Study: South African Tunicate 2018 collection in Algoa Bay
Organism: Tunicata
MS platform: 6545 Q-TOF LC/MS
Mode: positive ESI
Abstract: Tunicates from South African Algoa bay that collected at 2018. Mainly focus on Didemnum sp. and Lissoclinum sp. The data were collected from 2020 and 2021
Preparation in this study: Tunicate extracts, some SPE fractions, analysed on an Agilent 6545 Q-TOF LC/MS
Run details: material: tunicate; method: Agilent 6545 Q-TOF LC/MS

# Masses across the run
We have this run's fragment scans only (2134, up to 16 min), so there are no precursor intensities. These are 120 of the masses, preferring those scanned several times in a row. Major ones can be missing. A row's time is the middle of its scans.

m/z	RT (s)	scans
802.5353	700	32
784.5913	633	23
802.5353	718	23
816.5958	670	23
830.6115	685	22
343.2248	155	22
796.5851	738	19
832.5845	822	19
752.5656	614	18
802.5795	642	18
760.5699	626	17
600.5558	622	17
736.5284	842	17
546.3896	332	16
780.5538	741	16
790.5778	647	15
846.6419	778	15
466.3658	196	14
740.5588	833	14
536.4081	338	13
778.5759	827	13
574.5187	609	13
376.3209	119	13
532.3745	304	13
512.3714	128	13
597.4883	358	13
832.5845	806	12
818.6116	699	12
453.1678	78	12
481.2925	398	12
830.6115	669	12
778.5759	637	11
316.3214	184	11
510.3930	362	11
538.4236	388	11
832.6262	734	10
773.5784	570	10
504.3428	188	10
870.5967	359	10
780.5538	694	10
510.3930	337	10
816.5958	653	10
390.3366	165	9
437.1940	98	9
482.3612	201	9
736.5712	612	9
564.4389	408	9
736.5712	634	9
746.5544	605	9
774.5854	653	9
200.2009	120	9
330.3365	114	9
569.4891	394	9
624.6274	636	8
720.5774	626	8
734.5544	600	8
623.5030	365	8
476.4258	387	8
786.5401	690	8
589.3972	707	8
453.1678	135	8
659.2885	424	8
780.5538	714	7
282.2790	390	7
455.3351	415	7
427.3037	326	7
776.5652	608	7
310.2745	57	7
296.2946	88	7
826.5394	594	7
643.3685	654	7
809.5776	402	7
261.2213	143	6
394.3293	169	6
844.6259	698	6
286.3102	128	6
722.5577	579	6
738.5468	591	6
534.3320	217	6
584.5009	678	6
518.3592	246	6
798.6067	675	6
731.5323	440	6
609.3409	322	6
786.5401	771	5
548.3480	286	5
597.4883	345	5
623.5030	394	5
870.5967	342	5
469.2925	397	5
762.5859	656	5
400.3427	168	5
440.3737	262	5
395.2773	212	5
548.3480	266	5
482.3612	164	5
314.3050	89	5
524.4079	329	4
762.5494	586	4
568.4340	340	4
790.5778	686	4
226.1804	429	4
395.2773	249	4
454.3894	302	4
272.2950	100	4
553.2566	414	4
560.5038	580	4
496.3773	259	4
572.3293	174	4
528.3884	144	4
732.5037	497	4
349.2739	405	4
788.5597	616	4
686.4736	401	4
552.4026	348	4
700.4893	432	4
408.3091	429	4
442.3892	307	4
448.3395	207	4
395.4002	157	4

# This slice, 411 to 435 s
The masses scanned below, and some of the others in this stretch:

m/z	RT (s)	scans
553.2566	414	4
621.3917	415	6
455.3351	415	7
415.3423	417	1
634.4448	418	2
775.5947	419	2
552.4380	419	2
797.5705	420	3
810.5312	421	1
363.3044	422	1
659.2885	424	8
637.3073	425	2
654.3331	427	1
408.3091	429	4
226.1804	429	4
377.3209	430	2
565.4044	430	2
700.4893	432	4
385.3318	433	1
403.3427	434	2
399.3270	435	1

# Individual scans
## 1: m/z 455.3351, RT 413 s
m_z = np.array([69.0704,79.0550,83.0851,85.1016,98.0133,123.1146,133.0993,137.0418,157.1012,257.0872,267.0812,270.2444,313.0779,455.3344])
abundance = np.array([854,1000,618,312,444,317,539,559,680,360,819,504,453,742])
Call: Ion formula probably C24H48NaO6+. This scan alone may not settle the call. Estimated probability 0.78.
Peaks:
69.0704 C5H9+
79.0550 C6H7+
83.0851 C6H11+
85.1016 C6H13+
157.1012 C12H13+
455.3344 C24H48NaO6+ (precursor)
Ranked candidates for C24H48O6 [M+Na]+:
0.13 3-(2,3-Dihydroxypropoxy)-2-hydroxypropyl stearate, CCCCCCCCCCCCCCCCCC(=O)OCC(O)COCC(O)CO
0.05 2-(hydroxymethyl)-6-(16-methylheptadecoxy)oxane-3,4,5-triol, CC(C)CCCCCCCCCCCCCCCOC1OC(CO)C(O)C(O)C1O
0.82 other

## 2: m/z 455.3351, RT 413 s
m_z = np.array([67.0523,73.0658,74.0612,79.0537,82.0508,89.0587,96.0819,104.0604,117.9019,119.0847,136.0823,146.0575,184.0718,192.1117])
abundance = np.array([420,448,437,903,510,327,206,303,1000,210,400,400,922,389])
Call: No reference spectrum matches. No formula scored well. Small ions: 119.0847 C9H11+, 79.0537 C6H7+.

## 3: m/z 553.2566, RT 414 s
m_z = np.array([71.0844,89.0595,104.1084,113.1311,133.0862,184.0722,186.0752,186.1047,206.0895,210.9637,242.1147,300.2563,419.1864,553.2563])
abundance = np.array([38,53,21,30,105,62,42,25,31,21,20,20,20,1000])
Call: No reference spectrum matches. No formula scored well. Small ions: 133.0862 C6H13O3+, 89.0595 C4H9O2+. Commonly read as 133.0862 (polyethylene glycol unit), 89.0595 (polyethylene glycol unit), though other structures fit.

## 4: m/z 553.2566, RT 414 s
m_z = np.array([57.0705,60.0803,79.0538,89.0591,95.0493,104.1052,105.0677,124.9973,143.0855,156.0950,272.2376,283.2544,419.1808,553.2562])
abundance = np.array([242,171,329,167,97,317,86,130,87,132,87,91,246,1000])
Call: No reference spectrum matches. No formula scored well. Small ions: 143.0855 C11H11+, 95.0493 C6H7O+, 89.0591 C4H9O2+, 79.0538 C6H7+, 60.0803 C3H10N+, 57.0705 C4H9+. Commonly read as 89.0591 (polyethylene glycol unit), though other structures fit.

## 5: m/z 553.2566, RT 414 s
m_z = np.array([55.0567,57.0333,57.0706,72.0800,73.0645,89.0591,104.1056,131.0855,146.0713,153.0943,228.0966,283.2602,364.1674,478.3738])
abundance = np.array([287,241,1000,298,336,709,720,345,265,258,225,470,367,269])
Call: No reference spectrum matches. No formula scored well. Small ions: 131.0855 C10H11+, 89.0591 C4H9O2+, 72.0800 C4H10N+, 57.0706 C4H9+, 57.0333 C3H5O+. Commonly read as 89.0591 (polyethylene glycol unit), though other structures fit.

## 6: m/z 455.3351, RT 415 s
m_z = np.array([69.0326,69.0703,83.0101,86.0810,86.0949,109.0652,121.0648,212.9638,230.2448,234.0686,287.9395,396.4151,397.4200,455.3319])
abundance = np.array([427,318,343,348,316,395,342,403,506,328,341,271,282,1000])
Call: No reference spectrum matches. No formula scored well. Small ions: 109.0652 C7H9O+, 69.0703 C5H9+.

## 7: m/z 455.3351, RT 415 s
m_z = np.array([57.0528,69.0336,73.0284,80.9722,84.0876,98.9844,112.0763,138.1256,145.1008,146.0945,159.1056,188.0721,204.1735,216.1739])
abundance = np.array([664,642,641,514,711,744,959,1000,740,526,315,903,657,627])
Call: Ion formula probably C24H48NaO6+. This scan alone may not settle the call.

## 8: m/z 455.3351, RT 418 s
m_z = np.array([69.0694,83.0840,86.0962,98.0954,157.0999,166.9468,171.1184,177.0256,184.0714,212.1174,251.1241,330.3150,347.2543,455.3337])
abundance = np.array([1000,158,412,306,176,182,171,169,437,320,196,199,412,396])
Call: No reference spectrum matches. No formula scored well. Small ions: 86.0962 C5H12N+, 69.0694 C5H9+.

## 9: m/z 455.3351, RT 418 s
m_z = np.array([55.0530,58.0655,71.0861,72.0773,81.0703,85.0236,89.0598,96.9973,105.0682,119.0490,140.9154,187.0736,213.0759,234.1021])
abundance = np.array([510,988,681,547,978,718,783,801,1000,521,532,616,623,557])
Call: Ion formula probably C24H48NaO6+. This scan alone may not settle the call.

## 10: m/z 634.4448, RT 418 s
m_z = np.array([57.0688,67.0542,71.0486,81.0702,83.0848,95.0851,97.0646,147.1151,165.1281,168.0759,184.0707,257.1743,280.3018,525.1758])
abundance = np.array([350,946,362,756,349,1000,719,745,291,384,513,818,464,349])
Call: Ion formula probably C33H65NO8P+. Estimated probability 0.58.
Peaks:
67.0542 C5H7+
71.0486 C4H7O+
81.0702 C6H9+
83.0848 C6H11+
95.0851 C7H11+
97.0646 C6H9O+
165.1281 C11H17O+
257.1743 C14H25O4+

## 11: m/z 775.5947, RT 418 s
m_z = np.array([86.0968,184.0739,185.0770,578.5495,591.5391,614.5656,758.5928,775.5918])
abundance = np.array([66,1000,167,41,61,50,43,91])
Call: C42H84N2O8P+; most likely C42H80NO8P as [M+NH4]+. No structure assigned. This scan alone may not settle the call. Estimated probability 0.70.
Peaks:
86.0968 C5H12N+
578.5495 C37H72NO3+
775.5918 C42H84N2O8P+ (precursor)

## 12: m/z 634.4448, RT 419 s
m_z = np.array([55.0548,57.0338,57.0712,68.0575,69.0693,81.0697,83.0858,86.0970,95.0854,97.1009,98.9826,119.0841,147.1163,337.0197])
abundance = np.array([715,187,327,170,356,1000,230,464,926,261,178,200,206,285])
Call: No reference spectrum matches. Formula candidates: C33H65NO8P+, score 0.64. The first would be C33H64NO8P as [M+H]+. Under C33H65NO8P+: fragments: 147.1163 C11H15+, 97.1009 C7H13+, 95.0854 C7H11+, 86.0970 C5H12N+, 83.0858 C6H11+, 81.0697 C6H9+, 69.0693 C5H9+, 57.0338 C3H5O+, 55.0548 C4H7+.

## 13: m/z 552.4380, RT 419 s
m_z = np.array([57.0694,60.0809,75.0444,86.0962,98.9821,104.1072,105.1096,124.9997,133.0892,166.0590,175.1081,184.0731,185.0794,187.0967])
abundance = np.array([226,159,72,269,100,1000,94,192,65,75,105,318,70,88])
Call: A weak lead: LPC O-21:0, C29H62NO6P, [M+H]+. Estimated probability 0.63.
Peaks:
57.0694 C4H9+
60.0809 C3H10N+
75.0444 C3H7O2+
86.0962 C5H12N+
104.1072 C5H14NO+
124.9997 C2H6O4P+

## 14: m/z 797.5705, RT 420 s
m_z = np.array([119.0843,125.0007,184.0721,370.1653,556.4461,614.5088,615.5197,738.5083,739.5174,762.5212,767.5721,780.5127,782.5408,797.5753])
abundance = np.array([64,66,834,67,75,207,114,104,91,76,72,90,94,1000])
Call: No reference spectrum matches. No formula scored well.

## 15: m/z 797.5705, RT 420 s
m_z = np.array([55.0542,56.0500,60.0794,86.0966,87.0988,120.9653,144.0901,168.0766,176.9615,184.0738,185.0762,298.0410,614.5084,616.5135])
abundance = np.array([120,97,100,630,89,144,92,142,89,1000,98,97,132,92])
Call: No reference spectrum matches. No formula scored well. Small ions: 86.0966 C5H12N+, 56.0500 C3H6N+, 55.0542 C4H7+.

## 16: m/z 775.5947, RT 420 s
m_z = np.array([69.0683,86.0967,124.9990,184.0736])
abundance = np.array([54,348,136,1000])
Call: C42H84N2O8P+; most likely C42H80NO8P as [M+NH4]+. No structure assigned. Estimated probability 0.75. Likely class: Glycerophospholipids.
Peaks:
86.0967 C5H12N+

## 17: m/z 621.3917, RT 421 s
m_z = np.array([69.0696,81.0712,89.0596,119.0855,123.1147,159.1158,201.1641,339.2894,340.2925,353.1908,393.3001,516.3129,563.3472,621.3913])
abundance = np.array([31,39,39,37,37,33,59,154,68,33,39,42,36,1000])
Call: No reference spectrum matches. No formula scored well. Small ions: 159.1158 C12H15+, 119.0855 C9H11+, 89.0596 C4H9O2+, 69.0696 C5H9+. Commonly read as 89.0596 (polyethylene glycol unit), though other structures fit.

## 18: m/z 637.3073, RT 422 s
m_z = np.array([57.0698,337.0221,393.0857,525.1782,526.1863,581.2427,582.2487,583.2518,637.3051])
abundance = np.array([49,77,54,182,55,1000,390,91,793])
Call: Ion formula probably C33H51O8P2+. Estimated probability 0.58.
Peaks:
57.0698 C4H9+
337.0221 C11H15O8P2+
393.0857 C15H23O8P2+
525.1782 C25H35O8P2+
581.2427 C29H43O8P2+
637.3051 C33H51O8P2+ (precursor)
Ranked candidates for C33H50O8P2 [M+H]+:
0.47 CC(C)(C)c1ccc(OP2(=O)OCC3(CO2)COP(=O)(Oc2ccc(C(C)(C)C)cc2C(C)(C)C)OC3)c(C(C)(C)C)c1
0.53 other

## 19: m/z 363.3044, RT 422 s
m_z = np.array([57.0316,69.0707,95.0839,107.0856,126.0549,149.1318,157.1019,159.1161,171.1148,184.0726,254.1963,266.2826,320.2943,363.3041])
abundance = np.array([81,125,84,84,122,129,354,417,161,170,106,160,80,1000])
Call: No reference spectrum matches. No formula scored well. Small ions: 159.1161 C12H15+, 157.1019 C12H13+, 149.1318 C11H17+, 107.0856 C8H11+, 69.0707 C5H9+.

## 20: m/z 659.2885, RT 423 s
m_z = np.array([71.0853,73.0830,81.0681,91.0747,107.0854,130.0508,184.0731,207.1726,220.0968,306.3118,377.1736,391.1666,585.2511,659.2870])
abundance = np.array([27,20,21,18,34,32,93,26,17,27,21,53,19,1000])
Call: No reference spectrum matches. No formula scored well. Small ions: 107.0854 C8H11+, 91.0747 C4H11O2+, 71.0853 C5H11+.

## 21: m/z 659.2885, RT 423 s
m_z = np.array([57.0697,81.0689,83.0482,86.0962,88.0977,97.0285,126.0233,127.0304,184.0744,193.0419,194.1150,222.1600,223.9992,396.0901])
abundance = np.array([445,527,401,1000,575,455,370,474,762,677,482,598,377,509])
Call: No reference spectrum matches. No formula scored well. Small ions: 97.0285 C5H5O2+, 86.0962 C5H12N+, 81.0689 C6H9+, 57.0697 C4H9+.

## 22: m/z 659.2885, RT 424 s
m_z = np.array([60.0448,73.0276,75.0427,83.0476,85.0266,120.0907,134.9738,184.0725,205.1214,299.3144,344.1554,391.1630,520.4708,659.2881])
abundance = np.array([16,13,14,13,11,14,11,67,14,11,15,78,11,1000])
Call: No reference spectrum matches. No formula scored well. Small ions: 73.0276 C3H5O2+, 60.0448 C2H6NO+.

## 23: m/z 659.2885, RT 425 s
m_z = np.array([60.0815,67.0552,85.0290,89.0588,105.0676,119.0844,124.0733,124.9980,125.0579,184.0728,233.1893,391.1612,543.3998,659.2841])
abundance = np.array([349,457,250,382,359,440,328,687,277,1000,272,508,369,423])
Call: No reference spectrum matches. No formula scored well. Small ions: 89.0588 C4H9O2+, 85.0290 C4H5O2+, 60.0815 C3H10N+. Commonly read as 89.0588 (polyethylene glycol unit), 85.0290 (the acylcarnitine marker), though other structures fit.

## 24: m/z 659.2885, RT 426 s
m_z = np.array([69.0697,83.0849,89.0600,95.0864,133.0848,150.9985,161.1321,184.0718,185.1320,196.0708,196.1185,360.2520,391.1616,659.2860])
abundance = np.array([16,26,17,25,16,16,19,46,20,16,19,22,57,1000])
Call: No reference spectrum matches. No formula scored well. Small ions: 161.1321 C12H17+, 95.0864 C7H11+, 89.0600 C4H9O2+, 83.0849 C6H11+, 69.0697 C5H9+. Commonly read as 89.0600 (polyethylene glycol unit), though other structures fit.

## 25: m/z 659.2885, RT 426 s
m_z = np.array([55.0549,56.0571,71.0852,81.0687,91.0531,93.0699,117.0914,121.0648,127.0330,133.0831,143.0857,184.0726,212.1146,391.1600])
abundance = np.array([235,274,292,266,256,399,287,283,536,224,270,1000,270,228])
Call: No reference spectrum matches. No formula scored well. Small ions: 143.0857 C11H11+, 117.0914 C6H13O2+, 93.0699 C7H9+, 71.0852 C5H11+, 55.0549 C4H7+.

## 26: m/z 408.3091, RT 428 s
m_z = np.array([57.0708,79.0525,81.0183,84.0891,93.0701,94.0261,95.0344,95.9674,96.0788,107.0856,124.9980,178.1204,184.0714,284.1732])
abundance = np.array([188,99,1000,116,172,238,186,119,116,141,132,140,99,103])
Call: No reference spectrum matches. Formula candidates: C24H42NO4+, score 0.22. Small ions: 107.0856 C8H11+, 95.0344 C3H3N4+, 93.0701 C7H9+.

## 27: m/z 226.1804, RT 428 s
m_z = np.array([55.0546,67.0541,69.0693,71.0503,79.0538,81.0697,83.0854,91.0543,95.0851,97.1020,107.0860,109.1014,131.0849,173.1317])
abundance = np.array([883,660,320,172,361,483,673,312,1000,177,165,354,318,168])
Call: The ion is C13H24NO2+. Estimated probability 0.94.
Peaks:
55.0546 C4H7+
67.0541 C5H7+
69.0693 C5H9+
79.0538 C6H7+
81.0697 C6H9+
83.0854 C6H11+
91.0543 C7H7+
95.0851 C7H11+
97.1020 C7H13+
107.0860 C8H11+
109.1014 C8H13+
131.0849 C10H11+
173.1317 C13H17+

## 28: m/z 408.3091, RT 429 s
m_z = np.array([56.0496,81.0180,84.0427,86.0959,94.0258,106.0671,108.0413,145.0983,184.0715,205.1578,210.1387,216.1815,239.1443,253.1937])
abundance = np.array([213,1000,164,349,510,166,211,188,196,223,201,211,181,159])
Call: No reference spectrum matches. Formula candidates: C24H42NO4+, score 0.16. Small ions: 86.0959 C5H12N+, 56.0496 C3H6N+.

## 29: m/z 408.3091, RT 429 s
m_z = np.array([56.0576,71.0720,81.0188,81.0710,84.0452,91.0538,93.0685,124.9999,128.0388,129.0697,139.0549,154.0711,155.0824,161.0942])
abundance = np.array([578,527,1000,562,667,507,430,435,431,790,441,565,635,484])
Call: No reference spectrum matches. No formula scored well. Small ions: 139.0549 C11H7+, 129.0697 C10H9+, 91.0538 C7H7+, 84.0452 C4H6NO+. Commonly read as 91.0538 (benzyl or tropylium), 84.0452 (glutamate or glutamine fragment), though other structures fit.

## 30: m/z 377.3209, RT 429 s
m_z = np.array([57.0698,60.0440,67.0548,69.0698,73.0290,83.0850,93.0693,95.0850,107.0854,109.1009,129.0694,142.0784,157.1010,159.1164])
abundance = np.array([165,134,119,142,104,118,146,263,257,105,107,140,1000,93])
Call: Ion formula probably C28H41+. This spectrum alone may not be enough to confirm it. Estimated probability 0.63.
Peaks:
57.0698 C4H9+
67.0548 C5H7+
69.0698 C5H9+
83.0850 C6H11+
93.0693 C7H9+
95.0850 C7H11+
107.0854 C8H11+
109.1009 C8H13+
129.0694 C10H9+
142.0784 C11H10+•
157.1010 C12H13+
159.1164 C12H15+
Ranked candidates:
0.08 Cc1c2c(cc3c1CCC1(C)C3CCC1C(C)C=CC(C)C(C)C)CCC=C2 as [M+H]+
0.03 Cc1c2c(cc3c1CCC1(C)C3CCC1C(C)C=CC(C)C(C)C)CC(O)CC2 as [M+H-H2O]+
0.89 other

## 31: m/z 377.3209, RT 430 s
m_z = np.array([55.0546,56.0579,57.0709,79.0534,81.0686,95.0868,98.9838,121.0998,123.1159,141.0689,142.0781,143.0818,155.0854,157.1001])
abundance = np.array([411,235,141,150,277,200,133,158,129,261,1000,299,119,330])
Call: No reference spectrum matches. No formula scored well. Small ions: 155.0854 C12H11+, 141.0689 C11H9+, 123.1159 C9H15+, 79.0534 C6H7+, 55.0546 C4H7+.

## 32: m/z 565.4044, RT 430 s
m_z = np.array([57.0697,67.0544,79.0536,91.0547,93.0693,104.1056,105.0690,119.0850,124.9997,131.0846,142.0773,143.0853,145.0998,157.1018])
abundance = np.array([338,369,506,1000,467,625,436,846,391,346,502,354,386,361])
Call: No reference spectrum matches. No formula scored well. Small ions: 157.1018 C12H13+, 143.0853 C11H11+, 131.0846 C10H11+, 119.0850 C9H11+, 105.0690 C8H9+, 93.0693 C7H9+, 91.0547 C7H7+, 79.0536 C6H7+, 67.0544 C5H7+, 57.0697 C4H9+. Commonly read as 91.0547 (benzyl or tropylium), though other structures fit.

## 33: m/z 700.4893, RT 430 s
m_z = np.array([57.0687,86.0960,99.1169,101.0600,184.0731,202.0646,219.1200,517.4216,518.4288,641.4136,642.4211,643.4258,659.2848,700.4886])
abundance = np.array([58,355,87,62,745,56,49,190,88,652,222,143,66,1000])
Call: Ion formula probably C36H72NNaO8P+. Estimated probability 0.84. Likely class: Glycerophospholipids.
Peaks:
86.0960 C5H12N+
99.1169 C7H15+
101.0600 C5H9O2+
517.4216 C31H58NaO4+
641.4136 C33H63NaO8P+
700.4886 C36H72NNaO8P+ (precursor)

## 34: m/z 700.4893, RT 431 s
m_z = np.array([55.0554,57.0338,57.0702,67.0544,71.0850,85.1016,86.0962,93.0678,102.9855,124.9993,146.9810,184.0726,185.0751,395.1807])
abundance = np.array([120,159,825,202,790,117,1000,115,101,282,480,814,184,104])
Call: C36H72NNaO8P+; most likely C36H72NO8P as [M+Na]+. No structure assigned. Estimated probability 0.90. Likely class: Glycerophospholipids.
Peaks:
57.0338 C3H5O+
57.0702 C4H9+
67.0544 C5H7+
71.0850 C5H11+
85.1016 C6H13+
86.0962 C5H12N+
146.9810 C2H5NaO4P+

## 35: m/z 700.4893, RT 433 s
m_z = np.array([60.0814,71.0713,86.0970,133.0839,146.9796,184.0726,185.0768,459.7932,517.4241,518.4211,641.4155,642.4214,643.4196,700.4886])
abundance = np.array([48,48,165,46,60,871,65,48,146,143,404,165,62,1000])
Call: Ion formula probably C36H72NNaO8P+. Estimated probability 0.58. Likely class: Glycerophospholipids.
Peaks:
60.0814 C3H10N+
86.0970 C5H12N+
641.4155 C33H63NaO8P+
700.4886 C36H72NNaO8P+ (precursor)

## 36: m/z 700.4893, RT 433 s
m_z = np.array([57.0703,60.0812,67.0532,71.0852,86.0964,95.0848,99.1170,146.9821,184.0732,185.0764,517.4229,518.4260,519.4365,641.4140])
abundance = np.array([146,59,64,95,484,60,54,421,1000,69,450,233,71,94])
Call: Ion formula probably C36H72NNaO8P+. Estimated probability 0.87. Likely class: Glycerophospholipids. This scan alone may not settle the call.
Peaks:
57.0703 C4H9+
60.0812 C3H10N+
67.0532 C5H7+
71.0852 C5H11+
86.0964 C5H12N+
95.0848 C7H11+
99.1170 C7H15+
146.9821 C2H5NaO4P+
519.4365 C31H60NaO4+
641.4140 C33H63NaO8P+

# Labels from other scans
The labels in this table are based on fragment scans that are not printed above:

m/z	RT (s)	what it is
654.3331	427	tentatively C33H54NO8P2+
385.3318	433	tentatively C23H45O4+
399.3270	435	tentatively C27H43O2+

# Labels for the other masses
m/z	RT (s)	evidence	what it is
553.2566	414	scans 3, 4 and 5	unassigned
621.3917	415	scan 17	unassigned
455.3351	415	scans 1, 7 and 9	tentatively C24H48NaO6+
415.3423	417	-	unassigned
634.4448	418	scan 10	tentatively C33H65NO8P+
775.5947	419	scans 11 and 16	probably C42H80NO8P [M+NH4]+
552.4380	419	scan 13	tentatively LPC O-21:0, C29H62NO6P [M+H]+
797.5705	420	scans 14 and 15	unassigned
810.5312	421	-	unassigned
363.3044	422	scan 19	unassigned
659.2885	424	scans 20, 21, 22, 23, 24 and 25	unassigned
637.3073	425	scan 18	tentatively C33H51O8P2+
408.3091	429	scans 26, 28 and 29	unassigned
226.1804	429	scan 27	C13H24NO2+
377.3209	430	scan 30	tentatively C28H41+
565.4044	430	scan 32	unassigned
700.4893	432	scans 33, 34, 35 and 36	probably C36H72NO8P [M+Na]+
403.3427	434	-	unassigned